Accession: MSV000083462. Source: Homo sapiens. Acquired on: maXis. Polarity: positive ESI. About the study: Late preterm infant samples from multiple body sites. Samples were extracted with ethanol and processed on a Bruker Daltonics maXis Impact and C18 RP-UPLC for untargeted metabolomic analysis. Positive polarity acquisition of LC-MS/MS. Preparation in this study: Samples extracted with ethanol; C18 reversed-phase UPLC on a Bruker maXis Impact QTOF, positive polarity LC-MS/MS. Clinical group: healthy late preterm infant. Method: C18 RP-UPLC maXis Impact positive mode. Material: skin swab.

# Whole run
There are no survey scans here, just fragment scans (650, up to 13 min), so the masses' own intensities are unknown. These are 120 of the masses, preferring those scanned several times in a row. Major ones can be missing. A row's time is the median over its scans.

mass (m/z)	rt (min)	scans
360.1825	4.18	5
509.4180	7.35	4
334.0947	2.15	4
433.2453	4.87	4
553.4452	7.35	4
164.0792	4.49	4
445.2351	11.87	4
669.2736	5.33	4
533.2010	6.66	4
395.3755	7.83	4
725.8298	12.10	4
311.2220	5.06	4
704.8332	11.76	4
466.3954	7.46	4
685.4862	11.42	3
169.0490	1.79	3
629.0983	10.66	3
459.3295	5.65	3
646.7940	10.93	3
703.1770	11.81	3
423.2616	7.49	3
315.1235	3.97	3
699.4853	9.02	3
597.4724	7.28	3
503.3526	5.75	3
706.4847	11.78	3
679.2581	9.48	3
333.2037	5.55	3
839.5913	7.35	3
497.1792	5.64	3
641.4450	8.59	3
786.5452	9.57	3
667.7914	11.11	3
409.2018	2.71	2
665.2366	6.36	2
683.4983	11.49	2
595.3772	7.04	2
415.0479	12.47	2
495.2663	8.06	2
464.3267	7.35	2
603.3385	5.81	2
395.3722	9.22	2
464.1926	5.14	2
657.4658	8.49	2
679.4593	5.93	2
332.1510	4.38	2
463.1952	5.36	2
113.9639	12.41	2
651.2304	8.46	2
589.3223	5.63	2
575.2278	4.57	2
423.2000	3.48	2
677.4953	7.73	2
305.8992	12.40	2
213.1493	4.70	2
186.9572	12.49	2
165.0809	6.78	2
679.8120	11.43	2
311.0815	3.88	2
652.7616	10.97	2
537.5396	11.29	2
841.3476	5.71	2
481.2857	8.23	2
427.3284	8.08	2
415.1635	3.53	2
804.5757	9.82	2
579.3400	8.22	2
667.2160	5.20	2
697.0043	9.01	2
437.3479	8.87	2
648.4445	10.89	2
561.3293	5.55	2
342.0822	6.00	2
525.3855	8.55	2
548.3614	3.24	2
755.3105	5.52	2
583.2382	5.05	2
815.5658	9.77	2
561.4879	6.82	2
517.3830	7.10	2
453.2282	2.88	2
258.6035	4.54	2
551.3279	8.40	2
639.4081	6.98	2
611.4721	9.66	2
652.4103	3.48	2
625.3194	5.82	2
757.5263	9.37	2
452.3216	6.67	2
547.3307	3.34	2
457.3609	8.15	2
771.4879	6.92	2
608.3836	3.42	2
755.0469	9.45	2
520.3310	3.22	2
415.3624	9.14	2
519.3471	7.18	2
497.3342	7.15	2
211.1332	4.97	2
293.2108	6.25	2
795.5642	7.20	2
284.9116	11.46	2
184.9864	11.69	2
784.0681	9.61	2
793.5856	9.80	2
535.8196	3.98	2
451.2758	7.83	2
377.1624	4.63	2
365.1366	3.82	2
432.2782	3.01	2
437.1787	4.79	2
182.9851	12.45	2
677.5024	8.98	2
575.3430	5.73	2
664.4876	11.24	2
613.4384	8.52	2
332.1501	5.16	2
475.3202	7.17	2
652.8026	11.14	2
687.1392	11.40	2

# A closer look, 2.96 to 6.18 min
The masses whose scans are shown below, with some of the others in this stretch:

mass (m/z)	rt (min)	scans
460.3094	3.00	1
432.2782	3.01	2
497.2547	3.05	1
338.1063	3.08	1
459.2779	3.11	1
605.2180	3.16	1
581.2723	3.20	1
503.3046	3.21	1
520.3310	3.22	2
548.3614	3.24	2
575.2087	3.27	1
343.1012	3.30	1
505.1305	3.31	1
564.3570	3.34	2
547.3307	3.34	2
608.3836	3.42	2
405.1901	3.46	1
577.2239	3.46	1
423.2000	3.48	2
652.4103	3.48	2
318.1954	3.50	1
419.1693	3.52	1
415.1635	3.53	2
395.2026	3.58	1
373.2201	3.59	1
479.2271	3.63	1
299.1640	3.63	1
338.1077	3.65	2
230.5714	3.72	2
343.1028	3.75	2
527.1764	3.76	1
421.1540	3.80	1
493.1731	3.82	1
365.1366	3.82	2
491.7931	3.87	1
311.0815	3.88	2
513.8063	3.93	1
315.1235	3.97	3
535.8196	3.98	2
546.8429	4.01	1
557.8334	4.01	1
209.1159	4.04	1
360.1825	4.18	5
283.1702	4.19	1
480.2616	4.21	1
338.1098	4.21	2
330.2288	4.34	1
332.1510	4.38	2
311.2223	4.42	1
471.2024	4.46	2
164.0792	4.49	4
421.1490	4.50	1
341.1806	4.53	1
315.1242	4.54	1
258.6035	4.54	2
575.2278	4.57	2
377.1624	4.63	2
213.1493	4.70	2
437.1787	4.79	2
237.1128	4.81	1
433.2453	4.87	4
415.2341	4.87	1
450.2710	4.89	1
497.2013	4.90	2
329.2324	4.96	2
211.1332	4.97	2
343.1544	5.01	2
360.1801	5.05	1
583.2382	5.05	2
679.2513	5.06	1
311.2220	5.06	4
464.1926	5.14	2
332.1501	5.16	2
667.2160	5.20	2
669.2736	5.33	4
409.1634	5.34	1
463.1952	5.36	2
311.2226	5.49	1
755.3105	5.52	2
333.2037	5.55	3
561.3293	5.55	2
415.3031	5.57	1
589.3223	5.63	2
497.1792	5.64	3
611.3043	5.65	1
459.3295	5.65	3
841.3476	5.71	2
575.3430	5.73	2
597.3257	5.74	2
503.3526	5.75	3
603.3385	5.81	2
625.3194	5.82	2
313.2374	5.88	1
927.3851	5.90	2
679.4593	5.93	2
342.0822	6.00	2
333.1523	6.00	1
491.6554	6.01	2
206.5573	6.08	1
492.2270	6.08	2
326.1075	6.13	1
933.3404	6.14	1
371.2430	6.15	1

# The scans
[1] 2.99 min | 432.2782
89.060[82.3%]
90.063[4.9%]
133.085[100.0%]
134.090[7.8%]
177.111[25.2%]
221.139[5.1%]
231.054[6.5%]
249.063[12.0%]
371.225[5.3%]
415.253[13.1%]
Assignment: [M+NH4]+ of C18H38O10, probably Nonaethylene glycol, OCCOCCOCCOCCOCCOCCOCCOCCOCCO. (p = 0.86).
Chance of each structure for C18H38O10 [M+NH4]+: Nonaethylene glycol, OCCOCCOCCOCCOCCOCCOCCOCCOCCO 86% | something else 14%
Peaks: 415.253 C18H39O10+ | 371.225 C16H35O9+ (piece *OCCOCCOCCOCCOCCOCCOCCOCCO) | 221.139 C10H21O5+ (piece *CCOCCOCCOCCOCCO) | 177.111 C8H17O4+ (piece *CCOCCOCCOCCO) | 133.085 C6H13O3+ (piece *CCOCCOCCO) | 89.060 C4H9O2+ (piece *CCOCCO)

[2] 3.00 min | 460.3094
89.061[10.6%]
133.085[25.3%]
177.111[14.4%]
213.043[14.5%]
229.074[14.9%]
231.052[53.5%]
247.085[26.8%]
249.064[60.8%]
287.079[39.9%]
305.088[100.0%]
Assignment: Best ion formula, uncertain: C20H46NO10+. A better scan would help confirm this.

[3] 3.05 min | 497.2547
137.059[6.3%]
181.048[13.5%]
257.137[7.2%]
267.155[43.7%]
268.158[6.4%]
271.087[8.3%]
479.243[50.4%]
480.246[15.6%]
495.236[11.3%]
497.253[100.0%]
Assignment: Losses from the precursor: H2O to 479.243. Tentative formulas, best first: C28H32F3N4O+, score 0.09. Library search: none.

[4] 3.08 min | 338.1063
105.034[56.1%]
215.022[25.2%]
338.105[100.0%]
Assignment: [M+Na]+ of C18H18O5; best candidate, uncertain: Diethylene glycol dibenzoate, O=C(OCCOCCOC(=O)c1ccccc1)c1ccccc1. What was isolated is the M+1 isotope of that ion. (p = 0.69)

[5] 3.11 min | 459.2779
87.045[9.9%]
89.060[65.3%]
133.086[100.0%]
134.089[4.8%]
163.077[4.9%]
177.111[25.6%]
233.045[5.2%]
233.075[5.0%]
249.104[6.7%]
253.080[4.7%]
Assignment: [M+H]+ of C20H42O11, probably decaethylene glycol, OCCOCCOCCOCCOCCOCCOCCOCCOCCOCCO. (p = 0.89).
Chance of each structure for C20H42O11 [M+H]+: decaethylene glycol, OCCOCCOCCOCCOCCOCCOCCOCCOCCOCCO 89% | something else 11%
Peaks: 177.111 C8H17O4+ (piece *CCOCCOCCOCCO) | 163.077 C10H11O2+ | 133.086 C6H13O3+ (piece *CCOCCOCCO) | 89.060 C4H9O2+ (piece *CCOCCO) | 87.045 C4H7O2+

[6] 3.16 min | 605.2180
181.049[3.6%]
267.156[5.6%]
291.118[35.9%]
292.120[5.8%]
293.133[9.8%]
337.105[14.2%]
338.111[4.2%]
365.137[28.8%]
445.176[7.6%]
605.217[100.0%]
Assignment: [M+Na]+ of C28H38O13; probably Lyoniresinol 9'-glucoside, COc1cc(C2c3c(cc(OC)c(O)c3OC)CC(CO)C2COC2OC(CO)C(O)C(O)C2O)cc(OC)c1O or a near isomer. (p = 0.73).
Peaks: 605.217 precursor | 445.176 C20H29O11+ | 365.137 C20H22NaO5+ | 337.105 C18H18NaO5+ | 267.156 C13H24NaO4+

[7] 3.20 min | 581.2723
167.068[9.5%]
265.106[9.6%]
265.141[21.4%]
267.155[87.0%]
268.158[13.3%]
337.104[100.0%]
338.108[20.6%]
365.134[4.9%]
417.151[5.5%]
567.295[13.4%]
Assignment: Best ion formula, uncertain: C31H42NaO9+. A better scan would help confirm this. (p = 0.75).
Peaks: 365.134 C20H22NaO5+ | 267.155 C13H24NaO4+ | 167.068 C7H12NaO3+

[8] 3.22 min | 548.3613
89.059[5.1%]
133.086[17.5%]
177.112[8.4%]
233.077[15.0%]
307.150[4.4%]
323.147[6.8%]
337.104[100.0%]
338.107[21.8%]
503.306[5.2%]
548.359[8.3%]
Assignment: Best ion formula, uncertain: C24H54NO12+. A better scan would help confirm this. Some main peaks are unassigned, so the spectrum may be mixed.

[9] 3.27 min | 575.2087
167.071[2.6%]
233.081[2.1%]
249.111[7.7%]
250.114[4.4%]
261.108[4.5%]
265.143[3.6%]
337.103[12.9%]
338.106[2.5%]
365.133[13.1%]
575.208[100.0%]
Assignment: [M+Na]+ of C27H36O12; probably Lyoniside, COc1cc(C2c3c(cc(OC)c(O)c3OC)CC(CO)C2COC2OCC(O)C(O)C2O)cc(OC)c1O or a near isomer. (p = 0.87).
Chance of each structure for C27H36O12 [M+Na]+: Lyoniside, COc1cc(C2c3c(cc(OC)c(O)c3OC)CC(CO)C2COC2OCC(O)C(O)C2O)cc(OC)c1O 43% | something else 57%
Peaks: 575.208 precursor | 365.133 C20H22NaO5+ | 337.103 C18H18NaO5+ | 261.108 C13H18NaO4+ | 167.071 C9H11O3+

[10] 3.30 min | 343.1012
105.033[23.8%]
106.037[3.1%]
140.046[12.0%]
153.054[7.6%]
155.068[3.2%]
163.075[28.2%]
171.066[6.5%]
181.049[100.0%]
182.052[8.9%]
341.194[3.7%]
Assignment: Tentatively COc1cc(C(=O)OCC2OC(O)C(O)C(O)C2O)cc(OC)c1O or a related isomer (C15H20O10, [M+H-H2O]+). (p = 0.51).
Chance of each structure for C15H20O10 [M+H-H2O]+: COc1cc(C(=O)OCC2OC(O)C(O)C(O)C2O)cc(OC)c1O 42% | Benzoic acid + 1O, 2MeO, O-Hex, COc1cc(C(=O)OC2OC(CO)C(O)C(O)C2O)cc(OC)c1O 8% | COc1cc(C(=O)OC2C(O)OC(CO)C(O)C2O)cc(OC)c1O 3% | COc1cc(C(=O)OC2C(O)C(O)OC(CO)C2O)cc(OC)c1O (in silico) 3% | something else 44%
Peaks: 181.049 C9H9O4+ | 171.066 C8H11O4+ | 163.075 C10H11O2+ | 153.054 C8H9O3+ | 105.033 C7H5O+

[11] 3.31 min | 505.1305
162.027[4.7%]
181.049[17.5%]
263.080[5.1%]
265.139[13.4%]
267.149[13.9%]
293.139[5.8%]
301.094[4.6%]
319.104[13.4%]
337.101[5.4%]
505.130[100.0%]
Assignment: C22H26NaO12+; most likely C22H26O12 as [M+Na]+. No structure assigned. A better scan would help confirm this. (p = 0.92).
Chance of each structure for C22H26O12 [M+Na]+: COc1cc(OC2OC(COC(=O)c3cc(OC)c(O)c(OC)c3)C(O)C(O)C2O)ccc1O 22% | 4-Hydroxy-2-methoxyphenol 1-O-(6-O-syringoyl)glucoside, COc1cc(O)ccc1OC1OC(COC(=O)c2cc(OC)c(O)c(OC)c2)C(O)C(O)C1O 20% | something else 58%
Peaks: 505.130 precursor | 337.101 C18H18NaO5+ | 301.094 C13H17O8+

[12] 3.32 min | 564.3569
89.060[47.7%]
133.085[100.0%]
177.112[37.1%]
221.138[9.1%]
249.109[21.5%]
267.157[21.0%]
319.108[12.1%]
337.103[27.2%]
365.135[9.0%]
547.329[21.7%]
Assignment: [M+NH4]+ of C24H50O13, probably dodecaethylene glycol, OCCOCCOCCOCCOCCOCCOCCOCCOCCOCCOCCOCCO. (p = 0.83).
Chance of each structure for C24H50O13 [M+NH4]+: dodecaethylene glycol, OCCOCCOCCOCCOCCOCCOCCOCCOCCOCCOCCOCCO 83% | something else 17%
Peaks: 547.329 C24H51O13+ | 267.157 C15H23O4+ | 221.138 C10H21O5+ (piece *CCOCCOCCOCCOCCO) | 177.112 C8H17O4+ (piece *CCOCCOCCOCCO) | 133.085 C6H13O3+ (piece *CCOCCOCCO) | 89.060 C4H9O2+ (piece *CCOCCO)

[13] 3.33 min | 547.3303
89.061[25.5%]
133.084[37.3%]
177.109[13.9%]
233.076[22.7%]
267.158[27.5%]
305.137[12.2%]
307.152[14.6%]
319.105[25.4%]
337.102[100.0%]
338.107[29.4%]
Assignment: Comes out with scan 12, and the two masses fit one molecule, C24H50O13, as [M+NH4]+ there and [M+H]+ here. [M+H]+ of C24H50O13, probably dodecaethylene glycol, OCCOCCOCCOCCOCCOCCOCCOCCOCCOCCOCCOCCO.

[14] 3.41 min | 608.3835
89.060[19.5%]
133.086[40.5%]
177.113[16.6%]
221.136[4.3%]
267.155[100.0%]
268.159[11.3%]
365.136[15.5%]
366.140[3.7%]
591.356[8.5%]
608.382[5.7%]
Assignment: Best ion formula, uncertain: C26H58NO14+. A better scan would help confirm this. Some main peaks are unassigned, so the spectrum may be mixed.

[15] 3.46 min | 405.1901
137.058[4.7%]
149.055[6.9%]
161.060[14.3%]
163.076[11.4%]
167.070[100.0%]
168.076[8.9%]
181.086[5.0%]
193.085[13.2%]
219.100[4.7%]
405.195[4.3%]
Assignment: C22H29O7+; most likely C22H28O7 as [M+H]+. No structure assigned. (p = 0.72).
Peaks: 405.195 precursor | 219.100 C13H15O3+ | 193.085 C11H13O3+ | 181.086 C10H13O3+ | 167.070 C9H11O3+ | 163.076 C10H11O2+ | 161.060 C10H9O2+ | 137.058 C8H9O2+

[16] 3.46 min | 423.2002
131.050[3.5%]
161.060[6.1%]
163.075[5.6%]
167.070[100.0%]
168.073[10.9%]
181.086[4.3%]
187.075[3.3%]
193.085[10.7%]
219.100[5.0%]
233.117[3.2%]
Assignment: [M+H]+ of C22H30O8; best candidate, uncertain: 5,5'-Dimethoxysecoisolariciresinol, COc1cc(CC(CO)C(CO)Cc2cc(OC)c(O)c(OC)c2)cc(OC)c1O. (p = 0.55). Likely class: Dibenzylbutane lignans.
Chance of each structure for C22H30O8 [M+H]+: 5,5'-Dimethoxysecoisolariciresinol, COc1cc(CC(CO)C(CO)Cc2cc(OC)c(O)c(OC)c2)cc(OC)c1O 55% | COc1cc(CC(O)C(O)CC(O)CCc2cc(OC)c(O)c(OC)c2)ccc1O 4% | something else 41%
Peaks: 219.100 C13H15O3+ | 193.085 C11H13O3+ | 181.086 C10H13O3+ | 167.070 C9H11O3+ | 163.075 C10H11O2+ | 161.060 C10H9O2+

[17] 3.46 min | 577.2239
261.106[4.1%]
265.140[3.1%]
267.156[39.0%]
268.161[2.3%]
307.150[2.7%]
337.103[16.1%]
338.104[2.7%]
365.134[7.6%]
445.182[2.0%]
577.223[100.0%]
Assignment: Best ion formula, uncertain: C27H38NaO12+. (p = 0.58).
Chance of each structure for C27H38O12 [M+Na]+: Ssioriside, COc1cc(CC(CO)C(COC2OCC(O)C(O)C2O)Cc2cc(OC)c(O)c(OC)c2)cc(OC)c1O 44% | something else 56%
Peaks: 577.223 precursor | 445.182 C22H30NaO8+ | 365.134 C20H22NaO5+ | 337.103 C18H18NaO5+ | 267.156 C13H24NaO4+ | 265.140 C13H22NaO4+

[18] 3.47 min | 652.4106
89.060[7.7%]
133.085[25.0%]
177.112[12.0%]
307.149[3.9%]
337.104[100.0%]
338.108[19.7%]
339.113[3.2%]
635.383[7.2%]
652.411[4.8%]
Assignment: Best ion formula, uncertain: C28H62NO15+.

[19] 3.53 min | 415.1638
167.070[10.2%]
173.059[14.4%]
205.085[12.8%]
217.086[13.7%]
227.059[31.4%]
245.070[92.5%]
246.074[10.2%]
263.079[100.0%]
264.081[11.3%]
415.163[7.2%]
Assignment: Reads as metal adduct ion. (p = 0.81)

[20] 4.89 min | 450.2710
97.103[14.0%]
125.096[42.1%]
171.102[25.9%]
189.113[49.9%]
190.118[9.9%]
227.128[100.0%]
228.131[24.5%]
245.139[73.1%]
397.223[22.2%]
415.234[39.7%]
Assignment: Best ion formula, uncertain: C21H40NO9+.
Peaks: 415.234 C21H35O8+ | 397.223 C21H33O7+ | 245.139 C12H21O5+ | 227.128 C12H19O4+ | 189.113 C9H17O4+ | 171.102 C9H15O3+ | 125.096 C8H13O+ | 97.103 C7H13+

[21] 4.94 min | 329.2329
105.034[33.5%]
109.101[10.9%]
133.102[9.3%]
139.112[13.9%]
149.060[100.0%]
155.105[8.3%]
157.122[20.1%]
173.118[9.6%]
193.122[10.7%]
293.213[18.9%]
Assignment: A weak lead: FA 18:2;O3, C18H32O5, [M+H]+. (p = 0.58).
Peaks: 293.213 C18H29O3+ | 173.118 C9H17O3+ | 157.122 C9H17O2+ | 149.060 C9H9O2+ | 139.112 C9H15O+ | 133.102 C10H13+ | 109.101 C8H13+ | 105.034 C7H5O+

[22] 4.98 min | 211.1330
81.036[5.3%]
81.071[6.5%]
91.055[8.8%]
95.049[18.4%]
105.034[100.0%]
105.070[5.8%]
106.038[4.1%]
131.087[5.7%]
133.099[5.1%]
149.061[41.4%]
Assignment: C12H19O3+; most likely C12H18O3 as [M+H]+. No structure assigned. (p = 0.84).
Peaks: 149.061 C9H9O2+ | 131.087 C10H11+ | 105.070 C8H9+ | 105.034 C7H5O+ | 95.049 C6H7O+ | 91.055 C7H7+ | 81.071 C6H9+

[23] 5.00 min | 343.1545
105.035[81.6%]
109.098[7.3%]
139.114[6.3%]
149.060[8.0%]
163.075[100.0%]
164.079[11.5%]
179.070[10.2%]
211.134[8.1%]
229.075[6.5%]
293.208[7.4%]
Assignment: [M+H]+ of C20H22O5; best candidate, uncertain: Di(propylene glycol) dibenzoate, CC(COCC(C)OC(=O)c1ccccc1)OC(=O)c1ccccc1. (p = 0.57).
Chance of each structure for C20H22O5 [M+H]+: Di(propylene glycol) dibenzoate, CC(COCC(C)OC(=O)c1ccccc1)OC(=O)c1ccccc1 57% | 2-(2-benzoyloxypropoxy)propyl benzoate, CC(COC(=O)c1ccccc1)OCC(C)OC(=O)c1ccccc1 11% | 3-(3-benzoyloxypropoxy)propyl benzoate, O=C(OCCCOCCCOC(=O)c1ccccc1)c1ccccc1 10% | 2-(1-benzoyloxypropan-2-yloxy)propyl benzoate, CC(COC(=O)c1ccccc1)OC(C)COC(=O)c1ccccc1 9% | something else 13%
Peaks: 211.134 C12H19O3+ | 179.070 C10H11O3+ | 163.075 C10H11O2+ | 149.060 C9H9O2+ | 139.114 C9H15O+ | 105.035 C7H5O+

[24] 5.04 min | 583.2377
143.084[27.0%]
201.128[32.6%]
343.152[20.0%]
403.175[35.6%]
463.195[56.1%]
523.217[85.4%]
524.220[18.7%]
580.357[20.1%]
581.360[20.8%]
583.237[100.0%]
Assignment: Best ion formula, uncertain: C26H40NaO13+. (p = 0.58).
Peaks: 583.237 precursor | 403.175 C20H28NaO7+ | 343.152 C18H24NaO5+ | 201.128 C14H17O+

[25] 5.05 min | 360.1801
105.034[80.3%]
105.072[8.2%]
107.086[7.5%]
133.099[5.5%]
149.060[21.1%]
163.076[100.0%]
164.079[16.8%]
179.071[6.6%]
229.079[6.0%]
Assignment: [M+NH4]+ of C20H22O5; best candidate, uncertain: Di(propylene glycol) dibenzoate, CC(COCC(C)OC(=O)c1ccccc1)OC(=O)c1ccccc1. (p = 0.61).
Chance of each structure for C20H22O5 [M+NH4]+: Di(propylene glycol) dibenzoate, CC(COCC(C)OC(=O)c1ccccc1)OC(=O)c1ccccc1 61% | 2-(2-benzoyloxypropoxy)propyl benzoate, CC(COC(=O)c1ccccc1)OCC(C)OC(=O)c1ccccc1 14% | 2-(1-benzoyloxypropan-2-yloxy)propyl benzoate, CC(COC(=O)c1ccccc1)OC(C)COC(=O)c1ccccc1 6% | 3-(3-benzoyloxypropoxy)propyl benzoate, O=C(OCCCOCCCOC(=O)c1ccccc1)c1ccccc1 4% | something else 15%
Peaks: 179.071 C10H11O3+ | 163.076 C10H11O2+ | 149.060 C9H9O2+ | 107.086 C8H11+ | 105.034 C7H5O+

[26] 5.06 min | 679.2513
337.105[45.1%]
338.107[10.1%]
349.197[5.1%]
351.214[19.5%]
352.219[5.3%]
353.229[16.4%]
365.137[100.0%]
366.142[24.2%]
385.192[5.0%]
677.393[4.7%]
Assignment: Tentative formulas, best first: C40H39O10+, score 0.13. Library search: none.

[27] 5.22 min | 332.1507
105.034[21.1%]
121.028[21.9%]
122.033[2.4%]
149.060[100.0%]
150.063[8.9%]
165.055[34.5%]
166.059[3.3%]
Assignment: [M+NH4]+ of C18H18O5, probably Diethylene glycol dibenzoate, O=C(OCCOCCOC(=O)c1ccccc1)c1ccccc1. A better scan would help confirm this. (p = 0.85).
Chance of each structure for C18H18O5 [M+NH4]+: Diethylene glycol dibenzoate, O=C(OCCOCCOC(=O)c1ccccc1)c1ccccc1 85% | something else 15%
Peaks: 165.055 C9H9O3+ (piece *OCCOC(=O)c1ccccc1) | 149.060 C9H9O2+ (piece *CCOC(=O)c1ccccc1) | 121.028 C7H5O2+ (piece *OC(=O)c1ccccc1) | 105.034 C7H5O+ benzoyl

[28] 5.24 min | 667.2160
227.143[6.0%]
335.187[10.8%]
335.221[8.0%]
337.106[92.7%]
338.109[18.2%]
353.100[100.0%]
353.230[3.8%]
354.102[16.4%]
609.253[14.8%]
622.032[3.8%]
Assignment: Tentative formulas, best first: C38H35O11+, score 0.29. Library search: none.

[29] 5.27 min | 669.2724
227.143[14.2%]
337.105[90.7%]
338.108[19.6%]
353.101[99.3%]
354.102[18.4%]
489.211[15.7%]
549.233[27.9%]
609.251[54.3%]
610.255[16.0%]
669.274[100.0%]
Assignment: Best ion formula, uncertain: C30H46NaO15+. (p = 0.69).
Peaks: 669.274 precursor | 609.251 C28H42NaO13+ | 489.211 C24H34NaO9+

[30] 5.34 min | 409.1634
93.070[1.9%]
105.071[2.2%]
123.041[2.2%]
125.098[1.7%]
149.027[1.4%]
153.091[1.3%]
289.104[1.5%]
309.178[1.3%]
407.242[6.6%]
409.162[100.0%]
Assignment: Best ion formula, uncertain: C22H26NaO6+. (p = 0.63).
Peaks: 409.162 precursor | 289.104 C14H18NaO5+ | 125.098 C8H13O+ | 123.041 C5H8NaO2+ | 105.071 C8H9+ | 93.070 C7H9+

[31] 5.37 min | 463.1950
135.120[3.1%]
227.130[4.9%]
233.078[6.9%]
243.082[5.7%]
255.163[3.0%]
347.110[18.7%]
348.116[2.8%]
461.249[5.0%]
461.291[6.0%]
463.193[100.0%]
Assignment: Best ion formula, uncertain: C22H32NaO9+. (p = 0.80).
Peaks: 463.193 precursor | 347.110 C16H20NaO7+ | 233.078 C11H14NaO4+ | 227.130 C12H19O4+

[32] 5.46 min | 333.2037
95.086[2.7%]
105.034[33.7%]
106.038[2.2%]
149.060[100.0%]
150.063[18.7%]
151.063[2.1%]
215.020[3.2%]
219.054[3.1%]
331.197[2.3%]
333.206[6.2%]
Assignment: Best ion formula, uncertain: C20H29O4+. A better scan would help confirm this. (p = 0.73).
Peaks: 333.206 precursor | 149.060 C9H9O2+ | 105.034 C7H5O+

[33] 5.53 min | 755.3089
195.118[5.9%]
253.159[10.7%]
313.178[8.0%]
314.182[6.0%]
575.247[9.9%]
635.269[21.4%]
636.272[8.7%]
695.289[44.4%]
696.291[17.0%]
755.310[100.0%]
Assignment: Best ion formula, uncertain: C34H52NaO17+. (p = 0.67).
Peaks: 755.310 precursor | 695.289 C32H48NaO15+ | 575.247 C28H40NaO11+ | 195.118 C15H15+

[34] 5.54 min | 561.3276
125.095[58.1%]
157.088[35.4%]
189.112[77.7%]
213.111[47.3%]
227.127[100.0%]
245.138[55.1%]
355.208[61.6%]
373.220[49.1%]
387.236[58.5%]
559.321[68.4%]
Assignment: Best ion formula, uncertain: C28H49O11+.
Peaks: 387.236 C20H35O7+ | 373.220 C19H33O7+ | 355.208 C19H31O6+ | 245.138 C12H21O5+ | 227.127 C12H19O4+ | 213.111 C11H17O4+ | 189.112 C9H17O4+ | 157.088 C8H13O3+ | 125.095 C8H13O+

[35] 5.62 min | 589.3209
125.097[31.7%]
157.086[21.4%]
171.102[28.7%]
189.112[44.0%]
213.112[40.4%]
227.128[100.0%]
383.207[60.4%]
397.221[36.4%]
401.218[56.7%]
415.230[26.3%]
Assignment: Best ion formula, uncertain: C29H49O12+.
Peaks: 415.230 C21H35O8+ | 401.218 C20H33O8+ | 397.221 C21H33O7+ | 383.207 C20H31O7+ | 227.128 C12H19O4+ | 213.112 C11H17O4+ | 189.112 C9H17O4+ | 171.102 C9H15O3+ | 157.086 C8H13O3+ | 125.097 C8H13O+

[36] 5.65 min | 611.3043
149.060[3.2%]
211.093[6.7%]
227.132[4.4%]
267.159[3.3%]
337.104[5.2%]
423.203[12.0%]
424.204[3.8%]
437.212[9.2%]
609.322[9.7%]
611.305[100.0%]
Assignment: Best ion formula, uncertain: C29H48NaO12+.
Peaks: 611.305 precursor | 437.212 C21H34NaO8+ | 211.093 C9H16NaO4+ | 149.060 C9H9O2+

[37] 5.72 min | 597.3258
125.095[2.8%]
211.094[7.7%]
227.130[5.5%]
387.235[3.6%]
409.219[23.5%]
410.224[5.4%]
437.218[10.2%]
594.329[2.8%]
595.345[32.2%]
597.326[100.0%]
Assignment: Composition C29H50NaO11+; not identified further. (p = 0.98).
Peaks: 597.326 precursor | 437.218 C21H34NaO8+ | 227.130 C12H19O4+ | 211.094 C9H16NaO4+

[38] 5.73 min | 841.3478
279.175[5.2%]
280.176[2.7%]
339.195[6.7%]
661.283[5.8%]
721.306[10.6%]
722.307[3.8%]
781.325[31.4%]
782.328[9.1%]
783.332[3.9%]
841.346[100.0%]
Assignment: Losses from the precursor: C2H4O2 to 781.325, C6H12O6 to 661.283. Formula: undetermined. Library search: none.

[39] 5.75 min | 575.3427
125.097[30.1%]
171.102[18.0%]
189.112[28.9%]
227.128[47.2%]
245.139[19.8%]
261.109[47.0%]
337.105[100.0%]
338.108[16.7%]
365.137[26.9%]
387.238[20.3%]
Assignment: Best ion formula, uncertain: C29H51O11+. Some main peaks are unassigned, so the spectrum may be mixed.

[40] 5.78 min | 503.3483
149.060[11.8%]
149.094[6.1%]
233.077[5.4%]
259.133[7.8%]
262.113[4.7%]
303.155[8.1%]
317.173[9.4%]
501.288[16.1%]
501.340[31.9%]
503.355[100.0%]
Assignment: Best ion formula, uncertain: C29H47N2O5+. This ion alone may not settle the call.

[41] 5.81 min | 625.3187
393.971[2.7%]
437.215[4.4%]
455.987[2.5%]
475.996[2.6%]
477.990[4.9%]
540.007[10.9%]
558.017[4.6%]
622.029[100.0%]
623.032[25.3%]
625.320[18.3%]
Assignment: Best ion formula, uncertain: C30H50NaO12+. A better scan would help confirm this. Some main peaks are unassigned, so the spectrum may be mixed.

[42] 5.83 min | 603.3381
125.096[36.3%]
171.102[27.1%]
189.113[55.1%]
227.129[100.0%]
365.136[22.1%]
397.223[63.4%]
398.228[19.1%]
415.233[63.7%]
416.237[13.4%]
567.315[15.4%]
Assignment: Best ion formula, uncertain: C30H51O12+. This ion alone may not settle the call. (p = 0.89).
Peaks: 567.315 C30H47O10+ | 415.233 C21H35O8+ | 397.223 C21H33O7+ | 227.129 C12H19O4+ | 189.113 C9H17O4+ | 171.102 C9H15O3+ | 125.096 C8H13O+

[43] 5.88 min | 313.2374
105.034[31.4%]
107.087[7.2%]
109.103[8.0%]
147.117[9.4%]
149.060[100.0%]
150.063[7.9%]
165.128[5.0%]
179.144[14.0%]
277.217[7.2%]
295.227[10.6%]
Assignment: Composition C18H33O4+; not identified further. A better scan would help confirm this. (p = 0.96).
Peaks: 295.227 C18H31O3+ | 277.217 C18H29O2+ | 179.144 C12H19O+ | 165.128 C11H17O+ | 149.060 C9H9O2+ | 147.117 C11H15+ | 109.103 C8H13+ | 107.087 C8H11+ | 105.034 C7H5O+

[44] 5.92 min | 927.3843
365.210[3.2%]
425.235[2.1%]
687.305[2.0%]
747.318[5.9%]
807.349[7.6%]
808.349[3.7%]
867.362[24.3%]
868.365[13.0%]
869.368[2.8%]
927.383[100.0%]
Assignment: Losses from the precursor: C2H4O2 to 867.362, C6H12O6 to 747.318. Formula: undetermined. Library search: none.

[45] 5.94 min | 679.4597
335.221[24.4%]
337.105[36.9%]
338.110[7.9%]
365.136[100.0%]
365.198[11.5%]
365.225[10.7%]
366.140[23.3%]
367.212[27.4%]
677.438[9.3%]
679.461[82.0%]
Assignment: Tentative formulas, best first: C42H63O7+, score 0.18. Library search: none.

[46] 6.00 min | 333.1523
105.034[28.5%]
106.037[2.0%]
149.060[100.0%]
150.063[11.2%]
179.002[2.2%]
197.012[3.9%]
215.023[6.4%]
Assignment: [M+NH4]+ of C18H18O5; best candidate, uncertain: Diethylene glycol dibenzoate, O=C(OCCOCCOC(=O)c1ccccc1)c1ccccc1. What was isolated is the M+1 isotope of that ion. (p = 0.69)

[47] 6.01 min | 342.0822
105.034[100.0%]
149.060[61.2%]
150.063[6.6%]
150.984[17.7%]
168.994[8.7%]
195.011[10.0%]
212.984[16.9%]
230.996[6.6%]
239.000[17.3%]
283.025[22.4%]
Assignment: Likely calcium adduct ion: CaC17H19N2OCl+. (p = 0.55)

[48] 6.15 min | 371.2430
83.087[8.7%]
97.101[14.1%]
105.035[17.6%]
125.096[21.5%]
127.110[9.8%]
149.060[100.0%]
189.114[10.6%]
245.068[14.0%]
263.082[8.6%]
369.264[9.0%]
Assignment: Tentative formulas, best first: C20H35O6+, score 0.62. The first would be C20H34O6 as [M+H]+. If C20H35O6+: fragment formulas: 189.114 C9H17O4+, 149.060 C9H9O2+, 127.110 C8H15O+, 125.096 C8H13O+, 105.035 C7H5O+, 97.101 C7H13+, 83.087 C6H11+. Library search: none.

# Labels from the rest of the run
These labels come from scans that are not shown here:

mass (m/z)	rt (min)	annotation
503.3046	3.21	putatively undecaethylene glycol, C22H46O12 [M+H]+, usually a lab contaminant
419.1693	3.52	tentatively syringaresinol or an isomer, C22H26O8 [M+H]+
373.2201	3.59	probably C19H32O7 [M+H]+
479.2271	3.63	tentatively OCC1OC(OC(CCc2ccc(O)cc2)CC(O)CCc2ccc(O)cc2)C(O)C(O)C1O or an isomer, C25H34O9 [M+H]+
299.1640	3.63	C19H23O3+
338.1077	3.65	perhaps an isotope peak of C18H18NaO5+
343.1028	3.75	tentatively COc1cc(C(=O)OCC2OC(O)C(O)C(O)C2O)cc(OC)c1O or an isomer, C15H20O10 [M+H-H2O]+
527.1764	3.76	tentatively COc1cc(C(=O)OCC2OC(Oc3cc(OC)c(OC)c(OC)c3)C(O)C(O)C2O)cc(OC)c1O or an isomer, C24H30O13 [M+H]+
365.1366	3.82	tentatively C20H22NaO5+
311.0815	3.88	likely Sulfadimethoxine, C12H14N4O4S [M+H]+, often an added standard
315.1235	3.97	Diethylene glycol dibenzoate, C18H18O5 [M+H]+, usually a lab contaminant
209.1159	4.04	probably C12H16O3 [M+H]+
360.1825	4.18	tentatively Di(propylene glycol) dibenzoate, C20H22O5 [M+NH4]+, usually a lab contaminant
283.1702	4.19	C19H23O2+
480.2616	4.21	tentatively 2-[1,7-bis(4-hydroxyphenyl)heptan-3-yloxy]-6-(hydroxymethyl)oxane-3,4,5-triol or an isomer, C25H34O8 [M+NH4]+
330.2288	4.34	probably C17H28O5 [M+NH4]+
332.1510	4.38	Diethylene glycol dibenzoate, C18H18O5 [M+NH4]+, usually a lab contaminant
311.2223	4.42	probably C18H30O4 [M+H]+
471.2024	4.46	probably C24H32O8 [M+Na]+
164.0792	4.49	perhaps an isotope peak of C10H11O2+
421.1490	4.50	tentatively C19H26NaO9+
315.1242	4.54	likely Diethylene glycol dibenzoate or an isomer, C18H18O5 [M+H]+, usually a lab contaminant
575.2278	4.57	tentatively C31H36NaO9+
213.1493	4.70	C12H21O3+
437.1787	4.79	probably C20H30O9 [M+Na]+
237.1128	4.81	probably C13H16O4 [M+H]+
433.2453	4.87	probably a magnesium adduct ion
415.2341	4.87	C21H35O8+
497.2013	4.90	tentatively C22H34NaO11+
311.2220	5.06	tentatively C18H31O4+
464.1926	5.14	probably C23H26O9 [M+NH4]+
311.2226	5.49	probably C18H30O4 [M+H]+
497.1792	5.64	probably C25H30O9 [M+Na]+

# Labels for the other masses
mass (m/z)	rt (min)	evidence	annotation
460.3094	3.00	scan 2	tentatively C20H46NO10+
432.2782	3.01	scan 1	likely Nonaethylene glycol, C18H38O10 [M+NH4]+, usually a lab contaminant
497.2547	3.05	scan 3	no label
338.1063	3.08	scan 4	perhaps an isotope peak of C18H18NaO5+
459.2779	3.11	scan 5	likely decaethylene glycol, C20H42O11 [M+H]+, usually a lab contaminant
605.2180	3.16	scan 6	likely Lyoniresinol 9'-glucoside or an isomer, C28H38O13 [M+Na]+
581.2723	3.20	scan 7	tentatively C31H42NaO9+
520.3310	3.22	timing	probably [M+NH4]+ of the molecule that gives 503.3046 (putatively undecaethylene glycol), usually a lab contaminant
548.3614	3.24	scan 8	tentatively C24H54NO12+ (the spectrum may be mixed)
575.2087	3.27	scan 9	likely Lyoniside or an isomer, C27H36O12 [M+Na]+
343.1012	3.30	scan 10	tentatively COc1cc(C(=O)OCC2OC(O)C(O)C(O)C2O)cc(OC)c1O or an isomer, C15H20O10 [M+H-H2O]+
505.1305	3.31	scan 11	probably C22H26O12 [M+Na]+
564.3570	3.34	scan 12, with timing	probably [M+NH4]+ of the molecule that gives 547.3307 (likely dodecaethylene glycol), usually a lab contaminant
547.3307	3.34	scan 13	likely dodecaethylene glycol, C24H50O13 [M+H]+, usually a lab contaminant
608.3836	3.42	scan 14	tentatively C26H58NO14+ (the spectrum may be mixed)
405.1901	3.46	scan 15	probably C22H28O7 [M+H]+
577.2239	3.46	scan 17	tentatively C27H38NaO12+
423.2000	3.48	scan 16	tentatively 5,5'-Dimethoxysecoisolariciresinol, C22H30O8 [M+H]+
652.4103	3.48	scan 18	tentatively C28H62NO15+
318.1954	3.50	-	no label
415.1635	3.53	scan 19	probably a metal adduct ion
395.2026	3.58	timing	probably [M+Na]+ of the molecule that gives 373.2201 (C19H32O7)
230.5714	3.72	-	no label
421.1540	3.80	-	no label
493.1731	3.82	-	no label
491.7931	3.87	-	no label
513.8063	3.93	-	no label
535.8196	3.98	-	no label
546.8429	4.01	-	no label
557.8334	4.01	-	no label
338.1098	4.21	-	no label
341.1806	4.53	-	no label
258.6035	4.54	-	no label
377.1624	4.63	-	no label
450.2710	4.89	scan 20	tentatively C21H40NO9+
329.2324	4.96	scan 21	tentatively FA 18:2;O3, C18H32O5 [M+H]+
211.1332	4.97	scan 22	probably C12H18O3 [M+H]+
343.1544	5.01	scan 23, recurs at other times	tentatively Di(propylene glycol) dibenzoate, C20H22O5 [M+H]+, usually a lab contaminant (perhaps background, or a peak's tail)
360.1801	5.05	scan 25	tentatively Di(propylene glycol) dibenzoate, C20H22O5 [M+NH4]+, usually a lab contaminant
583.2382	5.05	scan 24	tentatively C26H40NaO13+
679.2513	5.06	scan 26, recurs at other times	no label (perhaps background, or a peak's tail)
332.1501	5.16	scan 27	likely Diethylene glycol dibenzoate, C18H18O5 [M+NH4]+, usually a lab contaminant
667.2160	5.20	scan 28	no label
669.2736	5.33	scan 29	tentatively C30H46NaO15+
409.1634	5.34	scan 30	tentatively C22H26NaO6+
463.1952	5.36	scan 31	tentatively C22H32NaO9+
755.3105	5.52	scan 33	tentatively C34H52NaO17+
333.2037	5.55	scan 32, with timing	tentatively C20H29O4+, though it may just be [M+Na]+ of the molecule that gives 311.2226 (C18H30O4)
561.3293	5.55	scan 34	tentatively C28H49O11+
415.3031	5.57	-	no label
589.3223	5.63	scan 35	tentatively C29H49O12+
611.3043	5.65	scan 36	tentatively C29H48NaO12+
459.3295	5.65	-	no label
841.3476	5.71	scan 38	no label
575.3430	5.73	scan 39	tentatively C29H51O11+ (the spectrum may be mixed)
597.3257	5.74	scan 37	C29H50NaO11+
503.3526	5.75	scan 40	tentatively C29H47N2O5+
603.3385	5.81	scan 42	tentatively C30H51O12+
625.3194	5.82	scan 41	tentatively C30H50NaO12+ (the spectrum may be mixed)
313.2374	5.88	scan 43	probably C18H33O4+
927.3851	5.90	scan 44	no label
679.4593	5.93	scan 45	no label
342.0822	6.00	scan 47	probably a calcium adduct ion
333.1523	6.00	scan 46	perhaps an isotope peak of C18H22NO5+
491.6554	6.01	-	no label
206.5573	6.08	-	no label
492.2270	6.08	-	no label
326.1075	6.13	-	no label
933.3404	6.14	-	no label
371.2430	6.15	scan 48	no label

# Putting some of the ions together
- At 3.21 min, 2 masses probably come from one molecule, putatively undecaethylene glycol (C22H46O12), usually a lab contaminant: 503.3046 [M+H]+ and 520.3310 [M+NH4]+.
- At 3.34 min, 2 masses probably come from one molecule, likely dodecaethylene glycol (C24H50O13), usually a lab contaminant: 547.3307 [M+H]+ and 564.3570 [M+NH4]+.
- At 3.59 min, 2 masses probably come from one molecule, C19H32O7: 373.2201 [M+H]+ and 395.2026 [M+Na]+.